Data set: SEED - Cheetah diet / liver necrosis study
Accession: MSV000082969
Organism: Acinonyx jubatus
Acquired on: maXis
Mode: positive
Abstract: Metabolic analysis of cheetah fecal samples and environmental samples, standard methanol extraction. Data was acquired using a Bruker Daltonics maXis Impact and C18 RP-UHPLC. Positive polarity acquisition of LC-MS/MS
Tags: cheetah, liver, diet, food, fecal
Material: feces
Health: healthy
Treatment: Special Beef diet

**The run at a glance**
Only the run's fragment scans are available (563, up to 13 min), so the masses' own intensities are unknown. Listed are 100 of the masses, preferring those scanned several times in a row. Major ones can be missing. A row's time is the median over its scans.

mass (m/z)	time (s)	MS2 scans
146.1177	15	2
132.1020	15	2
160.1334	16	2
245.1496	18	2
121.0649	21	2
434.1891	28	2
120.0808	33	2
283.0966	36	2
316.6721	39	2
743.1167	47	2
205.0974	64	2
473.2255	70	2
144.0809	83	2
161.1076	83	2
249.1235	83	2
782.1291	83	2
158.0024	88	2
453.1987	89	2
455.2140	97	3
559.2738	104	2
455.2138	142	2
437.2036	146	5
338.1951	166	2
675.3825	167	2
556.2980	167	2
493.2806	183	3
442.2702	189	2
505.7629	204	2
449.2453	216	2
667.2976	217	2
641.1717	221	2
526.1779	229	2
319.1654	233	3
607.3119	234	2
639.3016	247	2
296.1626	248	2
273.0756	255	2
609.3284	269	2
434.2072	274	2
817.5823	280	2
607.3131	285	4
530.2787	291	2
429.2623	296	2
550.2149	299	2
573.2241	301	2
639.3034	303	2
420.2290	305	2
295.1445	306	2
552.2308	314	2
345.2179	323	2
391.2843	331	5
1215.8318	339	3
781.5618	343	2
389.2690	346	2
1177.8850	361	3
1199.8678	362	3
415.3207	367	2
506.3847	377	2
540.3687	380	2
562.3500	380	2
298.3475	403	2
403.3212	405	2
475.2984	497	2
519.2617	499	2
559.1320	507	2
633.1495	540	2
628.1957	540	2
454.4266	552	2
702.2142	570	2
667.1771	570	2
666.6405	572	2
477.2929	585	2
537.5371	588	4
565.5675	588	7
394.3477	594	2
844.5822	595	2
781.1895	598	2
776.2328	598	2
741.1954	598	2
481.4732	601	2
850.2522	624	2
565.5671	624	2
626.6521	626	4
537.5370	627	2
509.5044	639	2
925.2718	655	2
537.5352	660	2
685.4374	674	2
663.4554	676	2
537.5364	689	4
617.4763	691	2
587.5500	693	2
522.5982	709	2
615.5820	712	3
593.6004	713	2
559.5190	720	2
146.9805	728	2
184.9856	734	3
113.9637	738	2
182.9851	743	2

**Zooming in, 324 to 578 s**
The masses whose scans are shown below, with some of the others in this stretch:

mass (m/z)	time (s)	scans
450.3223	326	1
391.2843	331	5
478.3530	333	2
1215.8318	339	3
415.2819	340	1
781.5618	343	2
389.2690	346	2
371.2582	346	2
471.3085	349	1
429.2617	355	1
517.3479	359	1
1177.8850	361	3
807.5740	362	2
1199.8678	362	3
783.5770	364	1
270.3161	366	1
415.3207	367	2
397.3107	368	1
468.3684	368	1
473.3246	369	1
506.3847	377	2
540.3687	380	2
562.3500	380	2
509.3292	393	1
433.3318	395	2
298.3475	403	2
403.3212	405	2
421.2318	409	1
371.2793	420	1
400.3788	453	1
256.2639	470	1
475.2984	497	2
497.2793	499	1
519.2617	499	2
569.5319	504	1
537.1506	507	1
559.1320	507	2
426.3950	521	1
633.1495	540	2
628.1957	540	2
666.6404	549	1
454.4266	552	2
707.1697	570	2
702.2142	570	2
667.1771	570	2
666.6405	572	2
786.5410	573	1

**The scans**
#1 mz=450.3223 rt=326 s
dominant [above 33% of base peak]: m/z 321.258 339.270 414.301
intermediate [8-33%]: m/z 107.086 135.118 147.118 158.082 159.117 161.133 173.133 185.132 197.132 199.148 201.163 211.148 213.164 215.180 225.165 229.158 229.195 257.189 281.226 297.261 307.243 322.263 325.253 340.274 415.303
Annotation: Neutral formula C26H43NO5 ([M+H]+); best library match glycodeoxycholic acid, SMILES CC(CCC(=O)NCC(=O)O)C1CCC2C3CCC4CC(O)CCC4(C)C3CC(O)C12C. Isomers are not excluded. Belongs to Lipids and lipid-like molecules > Steroids and steroid derivatives.
Assigned peaks: 414.301: C26H40NO3+ (2 H2O lost) | 321.258: C24H33+ | 229.195: C17H25+ | 215.180: C16H23+ | 213.164: C16H21+ | 211.148: C16H19+ | 201.163: C15H21+ | 199.148: C15H19+ | 185.132: C14H17+ | 173.133: C13H17+ | 161.133: C12H17+ | 159.117: C12H15+ | 158.082: C7H12NO3+ from *C(C)CCC(=O)NCC(=O)O | 147.118: C11H15+ | 135.118: C10H15+ | 107.086: C8H11+

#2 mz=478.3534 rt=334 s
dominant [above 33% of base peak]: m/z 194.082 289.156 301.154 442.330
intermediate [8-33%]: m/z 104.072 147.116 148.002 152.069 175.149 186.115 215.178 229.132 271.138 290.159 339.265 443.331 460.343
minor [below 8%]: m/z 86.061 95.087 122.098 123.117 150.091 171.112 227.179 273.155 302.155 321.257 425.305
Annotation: Ion formula probably C28H48NO5+. Much of the strong signal is not assigned to this ion.

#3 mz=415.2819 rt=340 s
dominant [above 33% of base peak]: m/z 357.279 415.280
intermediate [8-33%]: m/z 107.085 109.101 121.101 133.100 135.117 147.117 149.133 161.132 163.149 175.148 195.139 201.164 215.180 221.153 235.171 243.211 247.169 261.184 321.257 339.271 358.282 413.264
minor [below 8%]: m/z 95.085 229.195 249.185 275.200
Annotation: Deoxycholic acid, C24H40O4, [M+Na]+, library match (level 2). SMILES C1CC(O)CC2CCC3C(CC(O)C4(C)C(C(C)CCC(=O)O)CCC34)C12C Alternative with the same formula: ChenoDeoxyCholic acid (CC(CCC(=O)O)C1CCC2C3C(O)CC4CC(O)CCC4(C)C3CCC12C). Class: Lipids and lipid-like molecules > Steroids and steroid derivatives.
Assigned peaks: 415.280: precursor | 357.279: C24H37O2+ | 321.257: C24H33+ | 275.200: C18H27O2+ | 261.184: C17H25O2+ | 249.185: C16H25O2+ | 247.169: C16H23O2+ | 243.211: C18H27+ | 229.195: C17H25+ | 221.153: C14H21O2+ | 215.180: C16H23+ | 201.164: C15H21+ | 195.139: C12H19O2+ | 175.148: C13H19+ | 163.149: C12H19+ | 161.132: C12H17+ | 149.133: C11H17+ | 147.117: C11H15+ | 135.117: C10H15+ | 133.100: C10H13+ | 121.101: C9H13+ | 109.101: C8H13+ | 107.085: C8H11+ | 95.085: C7H11+

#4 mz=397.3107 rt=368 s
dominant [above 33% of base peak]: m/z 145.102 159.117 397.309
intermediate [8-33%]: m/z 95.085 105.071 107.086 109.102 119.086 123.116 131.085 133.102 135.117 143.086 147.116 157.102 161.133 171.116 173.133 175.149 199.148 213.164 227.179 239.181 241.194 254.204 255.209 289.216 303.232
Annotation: The ion is C27H41O2+. Estimated probability 0.99. Likely class: Steroids and steroid derivatives.
Assigned peaks: 397.309: precursor | 303.232: C20H31O2+ (C7H10 lost) | 289.216: C19H29O2+ | 227.179: C17H23+ | 213.164: C16H21+ | 199.148: C15H19+ | 175.149: C13H19+ | 173.133: C13H17+ | 171.116: C13H15+ | 161.133: C12H17+ | 159.117: C12H15+ | 145.102: C11H13+ | 143.086: C11H11+ | 135.117: C10H15+ | 133.102: C10H13+ | 131.085: C10H11+ | 123.116: C9H15+ | 119.086: C9H11+ | 109.102: C8H13+ | 107.086: C8H11+ | 105.071: C8H9+ | 95.085: C7H11+

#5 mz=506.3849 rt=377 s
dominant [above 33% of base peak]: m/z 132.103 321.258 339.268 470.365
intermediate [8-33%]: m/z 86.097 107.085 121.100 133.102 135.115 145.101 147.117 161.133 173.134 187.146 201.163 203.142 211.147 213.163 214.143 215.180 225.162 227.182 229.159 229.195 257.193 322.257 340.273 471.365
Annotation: [M+H]+ of C30H51NO5; probably leucinodeoxycholic acid, CC(C)CC(NC(=O)CCC(C)C1CCC2C3CCC4CC(O)CCC4(C)C3CC(O)C12C)C(=O)O or a near isomer. Estimated probability 0.75. Likely class: Steroids and steroid derivatives.
Assigned peaks: 470.365: C30H48NO3+ (2 H2O lost) | 229.195: C17H25+ | 229.159: C16H21O+ | 215.180: C16H23+ | 214.143: C11H20NO3+ | 213.163: C16H21+ | 203.142: C14H19O+ | 161.133: C12H17+ | 147.117: C11H15+ | 145.101: C11H13+ | 133.102: C10H13+ | 132.103: C6H14NO2+ | 107.085: C8H11+ | 86.097: C5H12N+

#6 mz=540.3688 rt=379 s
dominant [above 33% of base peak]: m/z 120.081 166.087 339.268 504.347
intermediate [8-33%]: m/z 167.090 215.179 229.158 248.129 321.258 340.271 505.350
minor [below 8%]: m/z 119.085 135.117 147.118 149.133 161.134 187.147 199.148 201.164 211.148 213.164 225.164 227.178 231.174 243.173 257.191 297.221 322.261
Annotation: Likely Phe-DCA, CC(CCC(=O)NC(Cc1ccccc1)C(=O)O)C1CCC2C3CCC4CC(O)CCC4(C)C3CC(O)C12C (C33H49NO5, [M+H]+). Estimated probability 0.73. Likely class: Steroids and steroid derivatives.
Possible structures for C33H49NO5 [M+H]+ (probability): Phe-DCA, CC(CCC(=O)NC(Cc1ccccc1)C(=O)O)C1CCC2C3CCC4CC(O)CCC4(C)C3CC(O)C12C (0.73) | Phenylalanine conjugated chenodeoxycholic acid, CC(CCC(=O)NC(Cc1ccccc1)C(=O)O)C1CCC2C3C(O)CC4CC(O)CCC4(C)C3CCC12C (0.04) | not listed (0.23)
Assigned peaks: 504.347: C33H46NO3+ (2 H2O lost) | 339.268: C24H35O+ | 321.258: C24H33+ | 297.221: C21H29O+ | 257.191: C18H25O+ | 248.129: C14H18NO3+ from *C(C)CCC(=O)NC(Cc1ccccc1)C(=O)O | 231.174: C16H23O+ | 229.158: C16H21O+ | 225.164: C17H21+ | 215.179: C16H23+ | 213.164: C16H21+ | 211.148: C16H19+ | 201.164: C15H21+ | 199.148: C15H19+ | 187.147: C14H19+ | 166.087: C9H12NO2+ from *NC(Cc1ccccc1)C(=O)O | 161.134: C12H17+ | 149.133: C11H17+ | 135.117: C10H15+ | 120.081: C8H10N+ phenylalanine immonium | 119.085: C9H11+

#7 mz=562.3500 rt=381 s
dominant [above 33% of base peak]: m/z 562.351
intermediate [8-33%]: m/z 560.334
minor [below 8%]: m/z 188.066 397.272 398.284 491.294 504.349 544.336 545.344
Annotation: Elutes with scan 6, and the two masses fit one molecule, C33H49NO5, as [M+H]+ there and [M+Na]+ here. That would make the ion C33H49NNaO5+.

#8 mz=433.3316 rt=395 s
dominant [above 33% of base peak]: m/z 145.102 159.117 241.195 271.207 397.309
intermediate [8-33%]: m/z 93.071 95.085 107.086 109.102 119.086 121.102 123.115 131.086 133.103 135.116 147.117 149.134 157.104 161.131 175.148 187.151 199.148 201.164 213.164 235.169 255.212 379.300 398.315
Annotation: The ion is C27H45O4+. Estimated probability 1.00. Likely class: Steroids and steroid derivatives.
Possible structures (probability): 3beta,4beta-dihydroxycholest-5-en-26-oate, CC(CCCC(C)C1CCC2C3CC=C4C(O)C(O)CCC4(C)C3CCC12C)C(=O)O as [M+H]+ (0.05) | trihydroxycholestanoic acid, CC(CCCC(C)C1CCC2C3C(O)CC4CC(O)CCC4(C)C3CC(O)C12C)C(=O)O as [M+H-H2O]+ (0.04) | CC(CCCC(C)C1CC(O)C2C3C(O)CC4CC(O)CCC4(C)C3CCC12C)C(=O)O as [M+H-H2O]+ (0.03) | CC(CCCC(C)C1C(O)CC2C3C(O)CC4CC(O)CCC4(C)C3CCC21C)C(=O)O as [M+H-H2O]+ (0.03) | not listed (0.85)
Assigned peaks: 397.309: C27H41O2+ (2 H2O lost) | 379.300: C27H39O+ (3 H2O lost) | 271.207: C19H27O+ | 241.195: C18H25+ | 235.169: C15H23O2+ | 213.164: C16H21+ | 201.164: C15H21+ | 199.148: C15H19+ | 175.148: C13H19+ | 159.117: C12H15+ | 147.117: C11H15+ | 145.102: C11H13+ | 135.116: C10H15+ | 131.086: C10H11+ | 121.102: C9H13+ | 119.086: C9H11+ | 109.102: C8H13+ | 107.086: C8H11+ | 95.085: C7H11+

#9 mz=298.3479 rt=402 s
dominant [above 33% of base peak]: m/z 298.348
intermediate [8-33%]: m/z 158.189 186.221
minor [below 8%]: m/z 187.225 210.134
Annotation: The ion is C20H44N+. A better scan would help confirm this.

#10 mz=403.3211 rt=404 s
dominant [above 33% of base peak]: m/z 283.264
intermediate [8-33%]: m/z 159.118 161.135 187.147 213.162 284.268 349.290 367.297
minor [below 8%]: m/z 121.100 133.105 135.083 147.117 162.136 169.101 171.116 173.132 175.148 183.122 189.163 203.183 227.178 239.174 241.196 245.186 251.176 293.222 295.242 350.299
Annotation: Losses from the precursor: 3 H2O to 349.290. By mass alone: 169.101 C13H13+, 147.117 C11H15+. Tentative formulas, best first: C26H43O3+, score 0.24. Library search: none.

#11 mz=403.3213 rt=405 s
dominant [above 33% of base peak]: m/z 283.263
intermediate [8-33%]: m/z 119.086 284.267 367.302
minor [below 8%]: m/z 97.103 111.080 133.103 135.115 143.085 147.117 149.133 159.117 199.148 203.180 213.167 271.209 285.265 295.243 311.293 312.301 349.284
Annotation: Ion formula probably C26H43O3+. Estimated probability 0.62.
Possible structures for C26H42O3 [M+H]+ (probability): CC(=O)C12CCCCC1CC1C3CC(C)C4(O)CC(O)CCC4(C)C3CCC12C (0.07) | CC1CCOC2C1C1(C)CCC34CC35CCC(O)C(C)(C)C5CCC4C1(C)C2O (0.06) | CC12CCC(O)CC1=CCC1C2CCC2(C)C(CCCC3(O)CCOC3)CCC12 (0.05) | C=C1C(O)CC(=CC=C2CCCC3(C)C2CCC3C(C)CCCC(C)O)CC1O (0.05) | not listed (0.77)
Assigned peaks: 283.263: C18H35O2+ | 199.148: C15H19+ | 159.117: C12H15+ | 149.133: C11H17+ | 147.117: C11H15+ | 119.086: C9H11+ | 111.080: C7H11O+

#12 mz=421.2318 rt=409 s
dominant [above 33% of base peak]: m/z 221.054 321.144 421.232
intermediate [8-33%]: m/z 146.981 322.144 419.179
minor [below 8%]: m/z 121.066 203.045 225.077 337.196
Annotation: Tri(butoxyethyl)phosphate, C18H39O7P, [M+Na]+, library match (level 2). SMILES CCCCOCCOP(=O)(OCCOCCCC)OCCOCCCC. Compound class: Organic acids and derivatives > Organic phosphoric acids and derivatives.
Assigned peaks: 421.232: precursor | 321.144: C12H27NaO6P+ | 203.045: C6H13NaO4P+ | 146.981: C2H5NaO4P+

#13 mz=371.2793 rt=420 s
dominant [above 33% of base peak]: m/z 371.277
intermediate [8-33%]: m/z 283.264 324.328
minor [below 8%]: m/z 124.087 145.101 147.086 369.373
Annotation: By mass alone: 145.101 C11H13+, 124.087 C6H10N3+. No confident formula. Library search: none.

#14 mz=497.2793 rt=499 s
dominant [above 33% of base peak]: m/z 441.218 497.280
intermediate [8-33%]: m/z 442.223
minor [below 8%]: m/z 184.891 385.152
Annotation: Tentatively bis(2,4-ditert-butylphenyl) hydrogen phosphate, CC(C)(C)c1ccc(OP(=O)(O)Oc2ccc(C(C)(C)C)cc2C(C)(C)C)c(C(C)(C)C)c1 (C28H43O4P, [M+Na]+). Estimated probability 0.53. Likely class: Organic phosphoric acids and derivatives. Another ion of the same compound would help confirm this.
Assigned peaks: 497.280: precursor | 441.218: C24H35NaO4P+ (C4H8 lost)

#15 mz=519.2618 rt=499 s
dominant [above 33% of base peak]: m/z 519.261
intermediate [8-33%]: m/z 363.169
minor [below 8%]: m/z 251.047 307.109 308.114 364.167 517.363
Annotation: Elutes with scan 14, and together they fit one molecule, C28H43O4P, as [M+Na]+ there and [M+2Na-H]+ here. Going by this scan only: Ion formula probably C24H40N4NaO5S+. Another ion of the same compound would help confirm this. Estimated probability 0.70.
Assigned peaks: 519.261: precursor | 364.167: C16H27N3NaO3S+ | 363.169: C14H27N4O5S+ | 307.109: C13H20N2NaO3S+

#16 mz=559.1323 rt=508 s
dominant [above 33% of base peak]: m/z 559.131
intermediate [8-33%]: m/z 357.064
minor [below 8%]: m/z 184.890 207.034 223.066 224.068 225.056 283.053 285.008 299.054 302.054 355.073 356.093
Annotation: Likely siloxane background ion. A better scan would help confirm this. Estimated probability 0.93.

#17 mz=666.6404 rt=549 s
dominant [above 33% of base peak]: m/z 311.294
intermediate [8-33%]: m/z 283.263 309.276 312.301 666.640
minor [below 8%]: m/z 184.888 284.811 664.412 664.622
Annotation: Tentative formulas, best first: C42H84NO4+, score 0.77. If C42H84NO4+: assigned ions: 311.294 C20H39O2+, 283.263 C18H35O2+. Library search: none.

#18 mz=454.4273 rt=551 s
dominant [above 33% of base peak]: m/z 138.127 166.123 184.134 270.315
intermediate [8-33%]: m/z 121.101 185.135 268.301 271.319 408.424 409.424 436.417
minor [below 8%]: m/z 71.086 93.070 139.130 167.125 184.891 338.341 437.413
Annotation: Tentatively 10-(octadecylamino)-10-oxodecanoic acid, CCCCCCCCCCCCCCCCCCNC(=O)CCCCCCCCC(=O)O or a related isomer (C28H55NO3, [M+H]+). Estimated probability 0.69. Likely class: Fatty Acyls.
Assigned peaks: 436.417: C28H54NO2+ (H2O lost) | 270.315: C18H40N+ | 184.134: C10H18NO2+ | 166.123: C10H16NO+ | 138.127: C9H16N+ | 121.101: C9H13+ | 71.086: C5H11+

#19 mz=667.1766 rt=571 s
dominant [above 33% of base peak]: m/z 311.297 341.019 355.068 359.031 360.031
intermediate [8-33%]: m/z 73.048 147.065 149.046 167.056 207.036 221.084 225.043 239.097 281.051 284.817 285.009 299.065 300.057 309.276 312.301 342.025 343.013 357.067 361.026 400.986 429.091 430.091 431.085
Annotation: By mass alone: 149.046 C6H5N4O+. No confident formula. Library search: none.

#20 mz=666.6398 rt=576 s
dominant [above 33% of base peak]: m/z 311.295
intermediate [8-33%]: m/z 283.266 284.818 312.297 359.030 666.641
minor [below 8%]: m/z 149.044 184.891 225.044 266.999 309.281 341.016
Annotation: Likely siloxane background ion. A better scan would help confirm this. Estimated probability 0.93.

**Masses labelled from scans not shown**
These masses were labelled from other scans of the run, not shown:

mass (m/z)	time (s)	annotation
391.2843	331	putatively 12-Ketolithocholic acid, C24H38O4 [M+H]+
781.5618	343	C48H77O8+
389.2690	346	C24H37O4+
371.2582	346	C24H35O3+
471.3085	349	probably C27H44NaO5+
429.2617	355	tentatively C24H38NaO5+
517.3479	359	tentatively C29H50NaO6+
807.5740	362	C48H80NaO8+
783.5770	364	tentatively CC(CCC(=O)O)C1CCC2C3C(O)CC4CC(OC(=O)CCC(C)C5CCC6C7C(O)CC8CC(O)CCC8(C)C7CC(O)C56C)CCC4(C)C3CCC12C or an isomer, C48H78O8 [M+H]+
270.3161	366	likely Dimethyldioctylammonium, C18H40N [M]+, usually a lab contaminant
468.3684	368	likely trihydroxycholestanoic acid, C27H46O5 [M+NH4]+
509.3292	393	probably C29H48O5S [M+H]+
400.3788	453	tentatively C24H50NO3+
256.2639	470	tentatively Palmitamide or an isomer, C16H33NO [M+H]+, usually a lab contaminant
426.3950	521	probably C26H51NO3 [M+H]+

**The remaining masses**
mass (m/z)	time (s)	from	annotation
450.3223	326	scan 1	putatively glycodeoxycholic acid, C26H43NO5 [M+H]+
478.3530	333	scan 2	tentatively C28H48NO5+ (the spectrum may be mixed)
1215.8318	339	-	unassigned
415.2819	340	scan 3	putatively Deoxycholic acid or an isomer, C24H40O4 [M+Na]+
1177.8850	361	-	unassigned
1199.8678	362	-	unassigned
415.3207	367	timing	probably [M+H-2H2O]+ of the molecule that gives 468.3684 (likely trihydroxycholestanoic acid)
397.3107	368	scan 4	C27H41O2+
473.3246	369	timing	probably [M+Na]+ of the molecule that gives 468.3684 (likely trihydroxycholestanoic acid)
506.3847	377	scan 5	likely leucinodeoxycholic acid or an isomer, C30H51NO5 [M+H]+
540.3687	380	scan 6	likely Phe-DCA, C33H49NO5 [M+H]+
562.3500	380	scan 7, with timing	probably [M+Na]+ of the molecule that gives 540.3687 (likely Phe-DCA)
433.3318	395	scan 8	C27H45O4+
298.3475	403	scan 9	probably C20H44N+
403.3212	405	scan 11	tentatively C26H43O3+
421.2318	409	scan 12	putatively Tri(butoxyethyl)phosphate, C18H39O7P [M+Na]+, usually a lab contaminant
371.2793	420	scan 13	unassigned
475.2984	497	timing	probably [M+H]+ of the molecule that gives 497.2793 (C28H43O4P), usually a lab contaminant
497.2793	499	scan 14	tentatively bis(2,4-ditert-butylphenyl) hydrogen phosphate, C28H43O4P [M+Na]+, usually a lab contaminant
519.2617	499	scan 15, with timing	tentatively C24H40N4NaO5S+, though it may just be [M+2Na-H]+ of the molecule that gives 497.2793 (C28H43O4P), usually a lab contaminant
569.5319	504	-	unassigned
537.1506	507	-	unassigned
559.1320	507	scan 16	probably a siloxane background ion
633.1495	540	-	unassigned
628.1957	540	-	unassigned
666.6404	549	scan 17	unassigned
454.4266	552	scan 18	tentatively 10-(octadecylamino)-10-oxodecanoic acid or an isomer, C28H55NO3 [M+H]+, usually a lab contaminant
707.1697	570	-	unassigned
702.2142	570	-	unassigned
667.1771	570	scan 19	unassigned
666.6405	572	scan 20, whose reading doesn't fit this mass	unassigned
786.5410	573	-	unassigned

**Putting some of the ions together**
- At 368 s, 3 masses probably come from one molecule, likely trihydroxycholestanoic acid (C27H46O5): 468.3684 [M+NH4]+, 473.3246 [M+Na]+ and 415.3207 [M+H-2H2O]+.
- At 380 s, 2 masses probably come from one molecule, likely Phe-DCA (C33H49NO5): 540.3687 [M+H]+ and 562.3500 [M+Na]+.
- At 499 s, 2 masses probably come from one molecule, tentatively bis(2,4-ditert-butylphenyl) hydrogen phosphate (C28H43O4P), usually a lab contaminant: 497.2793 [M+Na]+ and 475.2984 [M+H]+.